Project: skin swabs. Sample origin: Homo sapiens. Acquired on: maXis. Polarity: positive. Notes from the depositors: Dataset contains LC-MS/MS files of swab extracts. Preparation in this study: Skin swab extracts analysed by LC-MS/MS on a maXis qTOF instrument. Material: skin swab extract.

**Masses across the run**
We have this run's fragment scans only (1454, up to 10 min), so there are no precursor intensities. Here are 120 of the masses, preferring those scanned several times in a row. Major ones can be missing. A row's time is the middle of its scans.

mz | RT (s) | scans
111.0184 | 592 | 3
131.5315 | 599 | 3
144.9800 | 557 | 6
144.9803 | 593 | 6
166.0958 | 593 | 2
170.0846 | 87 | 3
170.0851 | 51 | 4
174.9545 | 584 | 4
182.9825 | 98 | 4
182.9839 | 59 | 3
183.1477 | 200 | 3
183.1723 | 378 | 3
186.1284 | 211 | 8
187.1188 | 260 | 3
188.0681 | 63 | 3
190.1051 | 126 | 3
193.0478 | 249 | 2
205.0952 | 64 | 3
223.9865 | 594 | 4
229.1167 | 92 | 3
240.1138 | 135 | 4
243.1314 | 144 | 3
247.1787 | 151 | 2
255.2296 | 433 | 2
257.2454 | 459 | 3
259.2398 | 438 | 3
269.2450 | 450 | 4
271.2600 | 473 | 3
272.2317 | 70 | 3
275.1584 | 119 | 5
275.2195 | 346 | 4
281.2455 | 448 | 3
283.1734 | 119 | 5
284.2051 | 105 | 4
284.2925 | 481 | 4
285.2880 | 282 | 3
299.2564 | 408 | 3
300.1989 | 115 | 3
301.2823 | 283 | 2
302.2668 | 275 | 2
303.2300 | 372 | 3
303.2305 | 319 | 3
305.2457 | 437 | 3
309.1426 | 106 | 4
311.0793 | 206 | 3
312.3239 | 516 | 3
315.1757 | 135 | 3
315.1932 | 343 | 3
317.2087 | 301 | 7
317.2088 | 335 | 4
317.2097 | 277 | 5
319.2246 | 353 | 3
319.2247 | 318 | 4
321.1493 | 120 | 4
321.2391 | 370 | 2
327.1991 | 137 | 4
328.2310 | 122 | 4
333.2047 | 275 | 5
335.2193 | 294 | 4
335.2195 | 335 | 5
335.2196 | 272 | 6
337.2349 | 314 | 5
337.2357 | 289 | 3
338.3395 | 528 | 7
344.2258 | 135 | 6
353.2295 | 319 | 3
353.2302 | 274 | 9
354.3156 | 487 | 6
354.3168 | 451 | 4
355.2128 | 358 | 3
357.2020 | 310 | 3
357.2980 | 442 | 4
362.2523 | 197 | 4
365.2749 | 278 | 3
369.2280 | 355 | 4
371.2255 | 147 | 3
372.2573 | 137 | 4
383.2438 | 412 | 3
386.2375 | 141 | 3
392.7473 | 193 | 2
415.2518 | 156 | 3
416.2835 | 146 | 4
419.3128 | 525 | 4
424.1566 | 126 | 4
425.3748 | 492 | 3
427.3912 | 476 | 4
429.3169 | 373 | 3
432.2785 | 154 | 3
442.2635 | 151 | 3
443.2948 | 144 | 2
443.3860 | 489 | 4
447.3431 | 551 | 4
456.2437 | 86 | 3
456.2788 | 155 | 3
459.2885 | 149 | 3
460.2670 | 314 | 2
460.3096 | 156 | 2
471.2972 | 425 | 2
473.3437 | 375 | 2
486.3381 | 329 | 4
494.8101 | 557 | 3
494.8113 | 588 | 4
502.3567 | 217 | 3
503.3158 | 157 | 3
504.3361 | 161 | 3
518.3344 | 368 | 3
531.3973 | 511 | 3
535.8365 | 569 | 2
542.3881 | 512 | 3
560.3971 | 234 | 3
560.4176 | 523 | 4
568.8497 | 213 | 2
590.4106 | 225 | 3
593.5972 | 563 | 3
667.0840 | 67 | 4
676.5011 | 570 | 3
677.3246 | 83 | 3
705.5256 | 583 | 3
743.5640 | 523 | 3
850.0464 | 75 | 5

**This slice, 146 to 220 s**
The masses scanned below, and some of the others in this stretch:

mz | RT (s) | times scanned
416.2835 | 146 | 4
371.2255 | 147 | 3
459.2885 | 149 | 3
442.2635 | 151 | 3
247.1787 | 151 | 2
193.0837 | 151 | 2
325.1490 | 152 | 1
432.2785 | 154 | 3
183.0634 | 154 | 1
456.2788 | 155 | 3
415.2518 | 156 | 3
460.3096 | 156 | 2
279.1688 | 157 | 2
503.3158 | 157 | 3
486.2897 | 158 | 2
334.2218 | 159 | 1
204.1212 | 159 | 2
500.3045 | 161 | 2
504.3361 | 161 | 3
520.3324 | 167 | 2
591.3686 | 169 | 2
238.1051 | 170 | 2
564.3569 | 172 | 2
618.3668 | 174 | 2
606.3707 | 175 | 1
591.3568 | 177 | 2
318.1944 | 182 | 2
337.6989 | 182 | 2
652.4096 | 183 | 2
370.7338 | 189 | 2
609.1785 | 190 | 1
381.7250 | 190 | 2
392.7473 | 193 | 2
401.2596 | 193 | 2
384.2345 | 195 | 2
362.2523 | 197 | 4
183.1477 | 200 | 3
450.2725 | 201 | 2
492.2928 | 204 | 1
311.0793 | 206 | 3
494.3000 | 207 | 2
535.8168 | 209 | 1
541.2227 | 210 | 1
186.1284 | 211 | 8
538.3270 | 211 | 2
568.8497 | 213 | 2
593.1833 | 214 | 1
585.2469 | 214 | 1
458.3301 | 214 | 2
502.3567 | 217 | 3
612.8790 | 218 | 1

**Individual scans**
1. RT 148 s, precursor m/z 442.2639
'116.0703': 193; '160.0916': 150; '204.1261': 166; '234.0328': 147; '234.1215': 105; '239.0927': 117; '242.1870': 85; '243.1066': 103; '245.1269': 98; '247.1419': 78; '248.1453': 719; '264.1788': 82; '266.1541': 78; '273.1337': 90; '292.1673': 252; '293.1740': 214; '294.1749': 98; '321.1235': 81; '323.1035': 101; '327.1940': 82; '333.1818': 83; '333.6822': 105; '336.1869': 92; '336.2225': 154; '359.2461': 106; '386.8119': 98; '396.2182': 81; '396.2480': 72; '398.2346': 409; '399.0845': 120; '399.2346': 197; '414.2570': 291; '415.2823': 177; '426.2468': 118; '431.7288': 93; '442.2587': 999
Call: Best ion formula, uncertain: C19H40NO10+. This scan alone may not settle the call.

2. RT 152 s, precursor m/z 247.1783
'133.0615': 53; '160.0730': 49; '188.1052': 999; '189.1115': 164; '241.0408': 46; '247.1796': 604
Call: Tentatively C[N+](C)(C)CCCNC(=O)C=Cc1ccccc1 (C15H23N2O, [M]+). This scan alone may not settle the call. Confidence 0.56.
Peak assignments:
247.1796: C15H23N2O+ (precursor)
188.1052: C12H14NO+ loss of C3H9N
Ranked candidates for C15H23N2O [M]+:
C[N+](C)(C)CCCNC(=O)C=Cc1ccccc1, p=0.56
other, p=0.44

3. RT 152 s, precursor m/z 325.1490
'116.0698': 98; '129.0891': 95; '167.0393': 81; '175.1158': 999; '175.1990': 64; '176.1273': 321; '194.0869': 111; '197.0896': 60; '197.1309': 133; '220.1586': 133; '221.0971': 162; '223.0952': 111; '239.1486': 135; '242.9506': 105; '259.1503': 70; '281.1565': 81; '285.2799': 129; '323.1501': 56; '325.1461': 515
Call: Mass differences fit C3H2O3 to 239.1486. Small ions: 116.0698 C5H10NO2+.

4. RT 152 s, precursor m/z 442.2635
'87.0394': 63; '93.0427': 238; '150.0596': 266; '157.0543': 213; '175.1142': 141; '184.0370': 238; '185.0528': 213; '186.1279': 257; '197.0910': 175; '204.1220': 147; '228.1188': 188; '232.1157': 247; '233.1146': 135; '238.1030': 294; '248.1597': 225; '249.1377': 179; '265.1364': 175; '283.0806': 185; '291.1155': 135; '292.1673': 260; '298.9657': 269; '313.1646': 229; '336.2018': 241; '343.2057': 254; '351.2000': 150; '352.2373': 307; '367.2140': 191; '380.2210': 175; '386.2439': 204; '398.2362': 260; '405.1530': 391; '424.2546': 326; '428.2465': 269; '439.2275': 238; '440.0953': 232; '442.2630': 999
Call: C19H40NO10+; most likely C19H39NO10 as [M+H]+. No structure assigned. This scan alone may not settle the call. Confidence 0.77.
Peak assignments:
442.2630: C19H40NO10+ (precursor)
428.2465: C18H38NO10+ loss of CH2
424.2546: C19H38NO9+ loss of H2O
398.2362: C17H36NO9+ loss of C2H4O
351.2000: C16H31O8+ loss of C3H9NO2
336.2018: C15H30NO7+ loss of C4H10O3
313.1646: C16H25O6+
233.1146: C14H17O3+
232.1157: C10H18NO5+
204.1220: C9H18NO4+
186.1279: C13H16N+
Ranked candidates for C19H39NO10 [M+H]+:
O=CN(CCOCCOCCOCCO)CCOCCOCCOCCOCCO (in silico), p=0.13
other, p=0.87

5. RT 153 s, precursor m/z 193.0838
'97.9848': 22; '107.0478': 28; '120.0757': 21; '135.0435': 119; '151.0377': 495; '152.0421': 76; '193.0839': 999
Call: Composition C11H13O3+; not identified further. Confidence 0.98.
Peak assignments:
193.0839: C11H13O3+ (precursor)
151.0377: C8H7O3+ loss of C3H6
135.0435: C8H7O2+ loss of C3H6O
107.0478: C7H7O+ loss of C4H6O2

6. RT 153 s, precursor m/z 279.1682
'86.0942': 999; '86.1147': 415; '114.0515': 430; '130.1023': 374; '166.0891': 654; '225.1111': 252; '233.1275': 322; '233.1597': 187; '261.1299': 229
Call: C15H23N2O3+; most likely C15H22N2O3 as [M+H]+. No structure assigned.

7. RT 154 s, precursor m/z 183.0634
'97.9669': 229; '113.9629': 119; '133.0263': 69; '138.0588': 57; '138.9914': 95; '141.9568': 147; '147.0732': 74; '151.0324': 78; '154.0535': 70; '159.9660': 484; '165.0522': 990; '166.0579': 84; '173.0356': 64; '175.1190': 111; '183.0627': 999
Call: Best ion formula, uncertain: C9H11O4+. This scan alone may not settle the call.

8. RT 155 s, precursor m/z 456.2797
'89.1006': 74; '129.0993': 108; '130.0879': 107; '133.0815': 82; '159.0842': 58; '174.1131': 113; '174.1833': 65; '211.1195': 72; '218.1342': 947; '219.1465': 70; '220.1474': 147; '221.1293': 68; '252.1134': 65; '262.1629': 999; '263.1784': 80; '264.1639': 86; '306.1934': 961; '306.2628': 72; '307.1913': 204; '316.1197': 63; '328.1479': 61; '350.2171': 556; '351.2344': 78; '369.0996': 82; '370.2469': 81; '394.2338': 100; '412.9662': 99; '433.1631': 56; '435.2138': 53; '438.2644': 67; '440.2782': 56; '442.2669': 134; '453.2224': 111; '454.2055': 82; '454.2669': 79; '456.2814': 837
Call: Composition C20H42NO10+; not identified further. This ion alone may not settle the call. Confidence 0.90.
Peak assignments:
456.2814: C20H42NO10+ (precursor)
442.2669: C19H40NO10+ loss of CH2
438.2644: C20H40NO9+ loss of H2O
370.2469: C16H36NO8+ loss of C4H6O2
351.2344: C17H35O7+ loss of C3H7NO3
350.2171: C16H32NO7+ loss of C4H10O3
316.1197: C10H22NO10+ loss of C10H20
307.1913: C18H27O4+
306.2628: C16H36NO4+ loss of C4H6O6
306.1934: C14H28NO6+ loss of C6H14O4
262.1629: C12H24NO5+ loss of C8H18O5
174.1833: C10H24NO+
174.1131: C8H16NO3+
130.0879: C6H12NO2+

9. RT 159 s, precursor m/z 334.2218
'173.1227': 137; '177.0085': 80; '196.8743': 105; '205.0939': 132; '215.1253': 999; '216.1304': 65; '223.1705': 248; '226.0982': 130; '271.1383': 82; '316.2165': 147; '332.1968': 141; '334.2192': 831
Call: Tentative formulas, best first: C16H32NO6+, score 0.34.

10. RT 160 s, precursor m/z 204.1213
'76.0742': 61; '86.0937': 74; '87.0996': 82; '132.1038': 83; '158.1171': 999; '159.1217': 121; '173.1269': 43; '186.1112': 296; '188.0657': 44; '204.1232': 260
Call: Composition C9H18NO4+; not identified further. Confidence 0.92. Likely class: Carboxylic acids and derivatives.
Peak assignments:
204.1232: C9H18NO4+ (precursor)
186.1112: C9H16NO3+ loss of H2O
158.1171: C8H16NO2+ loss of CH2O2
76.0742: C3H10NO+ loss of C6H8O3

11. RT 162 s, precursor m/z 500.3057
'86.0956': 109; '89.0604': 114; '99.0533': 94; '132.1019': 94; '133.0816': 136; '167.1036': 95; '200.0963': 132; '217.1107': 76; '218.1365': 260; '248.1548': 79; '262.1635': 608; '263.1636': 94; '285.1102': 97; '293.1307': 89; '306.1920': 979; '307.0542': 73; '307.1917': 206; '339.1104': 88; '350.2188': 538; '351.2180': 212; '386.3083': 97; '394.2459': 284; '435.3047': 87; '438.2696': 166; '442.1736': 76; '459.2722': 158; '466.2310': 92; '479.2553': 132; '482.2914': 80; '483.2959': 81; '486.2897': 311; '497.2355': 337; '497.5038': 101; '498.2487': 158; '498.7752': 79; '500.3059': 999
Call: Composition C22H46NO11+; not identified further. This ion alone may not settle the call. Confidence 0.92.
Peak assignments:
500.3059: C22H46NO11+ (precursor)
486.2897: C21H44NO11+ loss of CH2
482.2914: C22H44NO10+ loss of H2O
438.2696: C20H40NO9+ loss of C2H6O2
394.2459: C18H36NO8+ loss of C4H10O3
351.2180: C20H31O5+
350.2188: C16H32NO7+ loss of C6H14O4
306.1920: C14H28NO6+ loss of C8H18O5
263.1636: C16H23O3+
262.1635: C12H24NO5+
218.1365: C10H20NO4+
132.1019: C6H14NO2+
89.0604: C4H9O2+
86.0956: C5H12N+

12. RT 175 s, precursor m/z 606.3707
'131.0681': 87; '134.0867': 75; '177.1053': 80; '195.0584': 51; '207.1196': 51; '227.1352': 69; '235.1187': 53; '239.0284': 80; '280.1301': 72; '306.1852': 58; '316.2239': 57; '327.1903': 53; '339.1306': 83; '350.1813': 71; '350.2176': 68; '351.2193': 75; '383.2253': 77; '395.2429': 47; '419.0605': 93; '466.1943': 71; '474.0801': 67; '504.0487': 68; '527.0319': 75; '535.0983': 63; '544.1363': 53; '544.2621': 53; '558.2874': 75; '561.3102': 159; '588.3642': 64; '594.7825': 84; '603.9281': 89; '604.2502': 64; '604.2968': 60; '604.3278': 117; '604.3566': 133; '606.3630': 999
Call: Mass differences fit H2O to 588.3642, C2H7N to 561.3102.

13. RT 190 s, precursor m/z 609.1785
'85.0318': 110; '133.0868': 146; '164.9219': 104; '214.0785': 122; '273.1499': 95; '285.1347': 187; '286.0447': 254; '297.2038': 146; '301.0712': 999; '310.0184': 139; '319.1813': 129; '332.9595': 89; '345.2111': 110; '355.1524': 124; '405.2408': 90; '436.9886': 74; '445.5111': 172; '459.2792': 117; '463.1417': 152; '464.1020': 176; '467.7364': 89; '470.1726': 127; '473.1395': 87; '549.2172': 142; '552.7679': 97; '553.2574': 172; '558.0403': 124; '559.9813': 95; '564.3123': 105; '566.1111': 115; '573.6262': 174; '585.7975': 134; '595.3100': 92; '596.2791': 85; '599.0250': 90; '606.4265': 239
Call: Best ion formula, uncertain: C28H33O15+.

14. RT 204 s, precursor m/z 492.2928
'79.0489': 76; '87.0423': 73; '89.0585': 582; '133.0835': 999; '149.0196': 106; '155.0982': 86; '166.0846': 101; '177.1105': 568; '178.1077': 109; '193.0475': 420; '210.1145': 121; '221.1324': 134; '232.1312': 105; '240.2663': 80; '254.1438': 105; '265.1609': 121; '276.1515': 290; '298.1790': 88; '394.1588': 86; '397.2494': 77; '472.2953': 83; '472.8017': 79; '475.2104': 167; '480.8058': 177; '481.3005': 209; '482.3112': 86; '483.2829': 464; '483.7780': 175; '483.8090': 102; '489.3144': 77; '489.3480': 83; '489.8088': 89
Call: Small ions: 89.0585 C4H9O2+, 87.0423 C4H7O2+.

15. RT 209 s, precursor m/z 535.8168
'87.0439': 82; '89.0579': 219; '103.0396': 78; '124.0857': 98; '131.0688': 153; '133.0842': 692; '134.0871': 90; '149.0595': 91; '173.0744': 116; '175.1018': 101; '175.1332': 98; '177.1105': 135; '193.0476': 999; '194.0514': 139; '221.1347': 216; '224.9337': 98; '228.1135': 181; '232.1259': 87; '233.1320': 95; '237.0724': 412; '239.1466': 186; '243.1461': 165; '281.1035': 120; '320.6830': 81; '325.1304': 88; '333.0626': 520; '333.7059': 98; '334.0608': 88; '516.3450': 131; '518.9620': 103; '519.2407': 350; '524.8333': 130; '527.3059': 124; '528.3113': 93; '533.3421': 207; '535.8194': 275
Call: Small ions: 89.0579 C4H9O2+, 87.0439 C4H7O2+.

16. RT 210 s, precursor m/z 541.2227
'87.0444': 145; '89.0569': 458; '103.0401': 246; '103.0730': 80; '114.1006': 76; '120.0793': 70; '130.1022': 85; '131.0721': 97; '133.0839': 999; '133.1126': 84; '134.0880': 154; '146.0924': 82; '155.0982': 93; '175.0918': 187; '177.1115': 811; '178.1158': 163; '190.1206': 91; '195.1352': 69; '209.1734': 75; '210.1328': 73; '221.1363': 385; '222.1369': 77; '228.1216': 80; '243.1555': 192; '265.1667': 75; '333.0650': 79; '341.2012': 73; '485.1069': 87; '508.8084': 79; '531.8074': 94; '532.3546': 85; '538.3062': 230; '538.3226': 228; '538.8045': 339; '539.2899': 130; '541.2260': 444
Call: C24H38NaO12+; most likely C24H38O12 as [M+Na]+. No structure assigned. Confidence 0.90. Likely class: Benzene and substituted derivatives. This ion alone may not settle the call.
Peak assignments:
541.2260: C24H38NaO12+ (precursor)
265.1667: C12H25O6+
243.1555: C11H24NaO4+
221.1363: C10H21O5+
195.1352: C10H20NaO2+
177.1115: C8H17O4+
133.0839: C6H13O3+
103.0401: C4H7O3+
87.0444: C4H7O2+

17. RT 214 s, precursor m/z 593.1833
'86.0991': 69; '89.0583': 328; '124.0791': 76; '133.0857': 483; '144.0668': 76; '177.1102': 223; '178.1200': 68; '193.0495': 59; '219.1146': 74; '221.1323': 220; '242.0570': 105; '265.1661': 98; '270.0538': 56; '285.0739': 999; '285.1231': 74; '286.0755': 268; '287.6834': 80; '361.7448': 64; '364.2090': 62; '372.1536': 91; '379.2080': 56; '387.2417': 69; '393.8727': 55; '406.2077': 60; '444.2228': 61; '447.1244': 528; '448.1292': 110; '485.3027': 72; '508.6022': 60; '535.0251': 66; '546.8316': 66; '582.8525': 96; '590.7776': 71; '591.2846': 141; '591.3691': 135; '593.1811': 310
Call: Best ion formula, uncertain: C28H33O14+. Confidence 0.83.
Peak assignments:
593.1811: C28H33O14+ (precursor)
447.1244: C22H23O10+ loss of C6H10O4
285.0739: C16H13O5+
265.1661: C12H25O6+
221.1323: C17H17+
219.1146: C17H15+
193.0495: C10H9O4+
177.1102: C8H17O4+
133.0857: C6H13O3+
89.0583: C4H9O2+

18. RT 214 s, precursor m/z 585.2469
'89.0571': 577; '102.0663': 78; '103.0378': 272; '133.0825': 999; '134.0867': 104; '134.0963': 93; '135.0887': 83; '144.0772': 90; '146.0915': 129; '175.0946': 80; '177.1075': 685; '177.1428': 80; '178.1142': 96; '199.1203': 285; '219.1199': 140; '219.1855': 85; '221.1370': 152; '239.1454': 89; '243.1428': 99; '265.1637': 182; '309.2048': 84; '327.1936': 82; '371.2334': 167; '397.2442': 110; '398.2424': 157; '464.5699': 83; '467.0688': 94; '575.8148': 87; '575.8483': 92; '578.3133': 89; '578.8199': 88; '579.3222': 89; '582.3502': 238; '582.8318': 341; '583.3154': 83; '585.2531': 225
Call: Best ion formula, uncertain: C26H42NaO13+. This ion alone may not settle the call. Some main peaks are unassigned, so the spectrum may be mixed.

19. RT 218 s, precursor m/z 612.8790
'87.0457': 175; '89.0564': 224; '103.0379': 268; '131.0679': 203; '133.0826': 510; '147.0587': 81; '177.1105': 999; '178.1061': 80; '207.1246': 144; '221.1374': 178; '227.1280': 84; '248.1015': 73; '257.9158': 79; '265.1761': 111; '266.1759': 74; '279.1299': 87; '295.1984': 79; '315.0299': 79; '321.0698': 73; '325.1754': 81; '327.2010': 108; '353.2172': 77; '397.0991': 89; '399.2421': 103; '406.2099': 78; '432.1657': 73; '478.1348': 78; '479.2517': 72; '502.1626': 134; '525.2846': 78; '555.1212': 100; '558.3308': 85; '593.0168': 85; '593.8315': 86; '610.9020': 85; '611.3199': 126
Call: Small ions: 103.0379 C4H7O3+, 87.0457 C4H7O2+.

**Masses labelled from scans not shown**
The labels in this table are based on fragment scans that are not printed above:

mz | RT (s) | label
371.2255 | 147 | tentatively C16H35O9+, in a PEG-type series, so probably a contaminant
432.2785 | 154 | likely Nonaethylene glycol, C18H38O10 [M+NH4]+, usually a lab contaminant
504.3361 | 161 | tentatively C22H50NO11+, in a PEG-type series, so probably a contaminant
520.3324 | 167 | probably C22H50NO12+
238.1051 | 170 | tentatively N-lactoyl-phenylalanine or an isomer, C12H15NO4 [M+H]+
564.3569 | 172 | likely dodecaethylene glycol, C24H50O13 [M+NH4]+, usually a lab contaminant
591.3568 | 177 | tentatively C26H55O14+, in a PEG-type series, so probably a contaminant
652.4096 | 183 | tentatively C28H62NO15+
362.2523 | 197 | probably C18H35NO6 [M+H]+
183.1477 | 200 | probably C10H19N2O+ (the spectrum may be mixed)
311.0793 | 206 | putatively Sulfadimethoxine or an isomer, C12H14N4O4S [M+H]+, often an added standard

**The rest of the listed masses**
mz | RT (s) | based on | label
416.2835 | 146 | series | probably an ethoxylated polymer, one of a series 44.026 Da apart in neutral mass
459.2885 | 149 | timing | probably [M+NH4]+ of the molecule that gives 442.2635 (C19H39NO10), in a PEG-type series, so probably a contaminant
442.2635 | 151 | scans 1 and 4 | probably C19H39NO10 [M+H]+, in a PEG-type series, so probably a contaminant
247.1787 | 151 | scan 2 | tentatively C[N+](C)(C)CCCNC(=O)C=Cc1ccccc1, C15H23N2O [M]+
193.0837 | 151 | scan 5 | C11H13O3+
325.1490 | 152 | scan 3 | not assigned
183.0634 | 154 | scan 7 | tentatively C9H11O4+
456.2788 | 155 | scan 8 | probably C20H42NO10+, in a PEG-type series, so probably a contaminant
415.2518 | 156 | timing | probably [M+H]+ of the molecule that gives 432.2785 (likely Nonaethylene glycol), usually a lab contaminant
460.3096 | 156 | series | probably an ethoxylated polymer, one of a series 44.026 Da apart in neutral mass
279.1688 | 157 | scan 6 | probably C15H22N2O3 [M+H]+
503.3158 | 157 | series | probably an ethoxylated polymer, one of a series 44.026 Da apart in neutral mass
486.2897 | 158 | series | probably an ethoxylated polymer, one of a series 44.026 Da apart in neutral mass
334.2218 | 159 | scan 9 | not assigned
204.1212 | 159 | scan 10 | C9H18NO4+
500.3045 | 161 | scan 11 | probably C22H46NO11+, in a PEG-type series, so probably a contaminant
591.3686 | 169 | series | probably an ethoxylated polymer, one of a series 44.026 Da apart in neutral mass
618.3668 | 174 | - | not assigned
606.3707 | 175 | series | probably an ethoxylated polymer, one of a series 44.026 Da apart in neutral mass
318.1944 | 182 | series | probably an ethoxylated polymer, one of a series 44.026 Da apart in neutral mass
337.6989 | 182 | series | probably an ethoxylated polymer, one of a series 44.026 Da apart in neutral mass
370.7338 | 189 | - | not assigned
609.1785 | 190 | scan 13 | tentatively C28H33O15+
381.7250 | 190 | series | probably an ethoxylated polymer, one of a series 44.026 Da apart in neutral mass
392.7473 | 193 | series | probably an ethoxylated polymer, one of a series 44.026 Da apart in neutral mass
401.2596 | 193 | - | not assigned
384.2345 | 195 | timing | probably [M+Na]+ of the molecule that gives 362.2523 (C18H35NO6)
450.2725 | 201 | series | probably an ethoxylated polymer, one of a series 44.026 Da apart in neutral mass
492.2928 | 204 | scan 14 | not assigned
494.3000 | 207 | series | probably an ethoxylated polymer, one of a series 44.026 Da apart in neutral mass
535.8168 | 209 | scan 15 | not assigned
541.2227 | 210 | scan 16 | probably C24H38O12 [M+Na]+
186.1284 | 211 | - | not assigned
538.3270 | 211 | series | probably an ethoxylated polymer, one of a series 44.026 Da apart in neutral mass
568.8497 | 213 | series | probably an ethoxylated polymer, one of a series 44.026 Da apart in neutral mass
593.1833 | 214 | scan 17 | tentatively C28H33O14+
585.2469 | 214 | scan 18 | tentatively C26H42NaO13+ (the spectrum may be mixed)
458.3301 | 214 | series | probably an ethoxylated polymer, one of a series 44.026 Da apart in neutral mass
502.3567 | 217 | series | probably an ethoxylated polymer, one of a series 44.026 Da apart in neutral mass
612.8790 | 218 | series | probably an ethoxylated polymer, one of a series 44.026 Da apart in neutral mass

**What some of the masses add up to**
- At 151 s, 2 masses probably come from one molecule, C19H39NO10, in a PEG-type series, so probably a contaminant: 442.2635 [M+H]+ and 459.2885 [M+NH4]+.
- At 154 s, 2 masses probably come from one molecule, likely Nonaethylene glycol (C18H38O10), usually a lab contaminant: 432.2785 [M+NH4]+ and 415.2518 [M+H]+.
- At 197 s, 2 masses probably come from one molecule, C18H35NO6: 362.2523 [M+H]+ and 384.2345 [M+Na]+.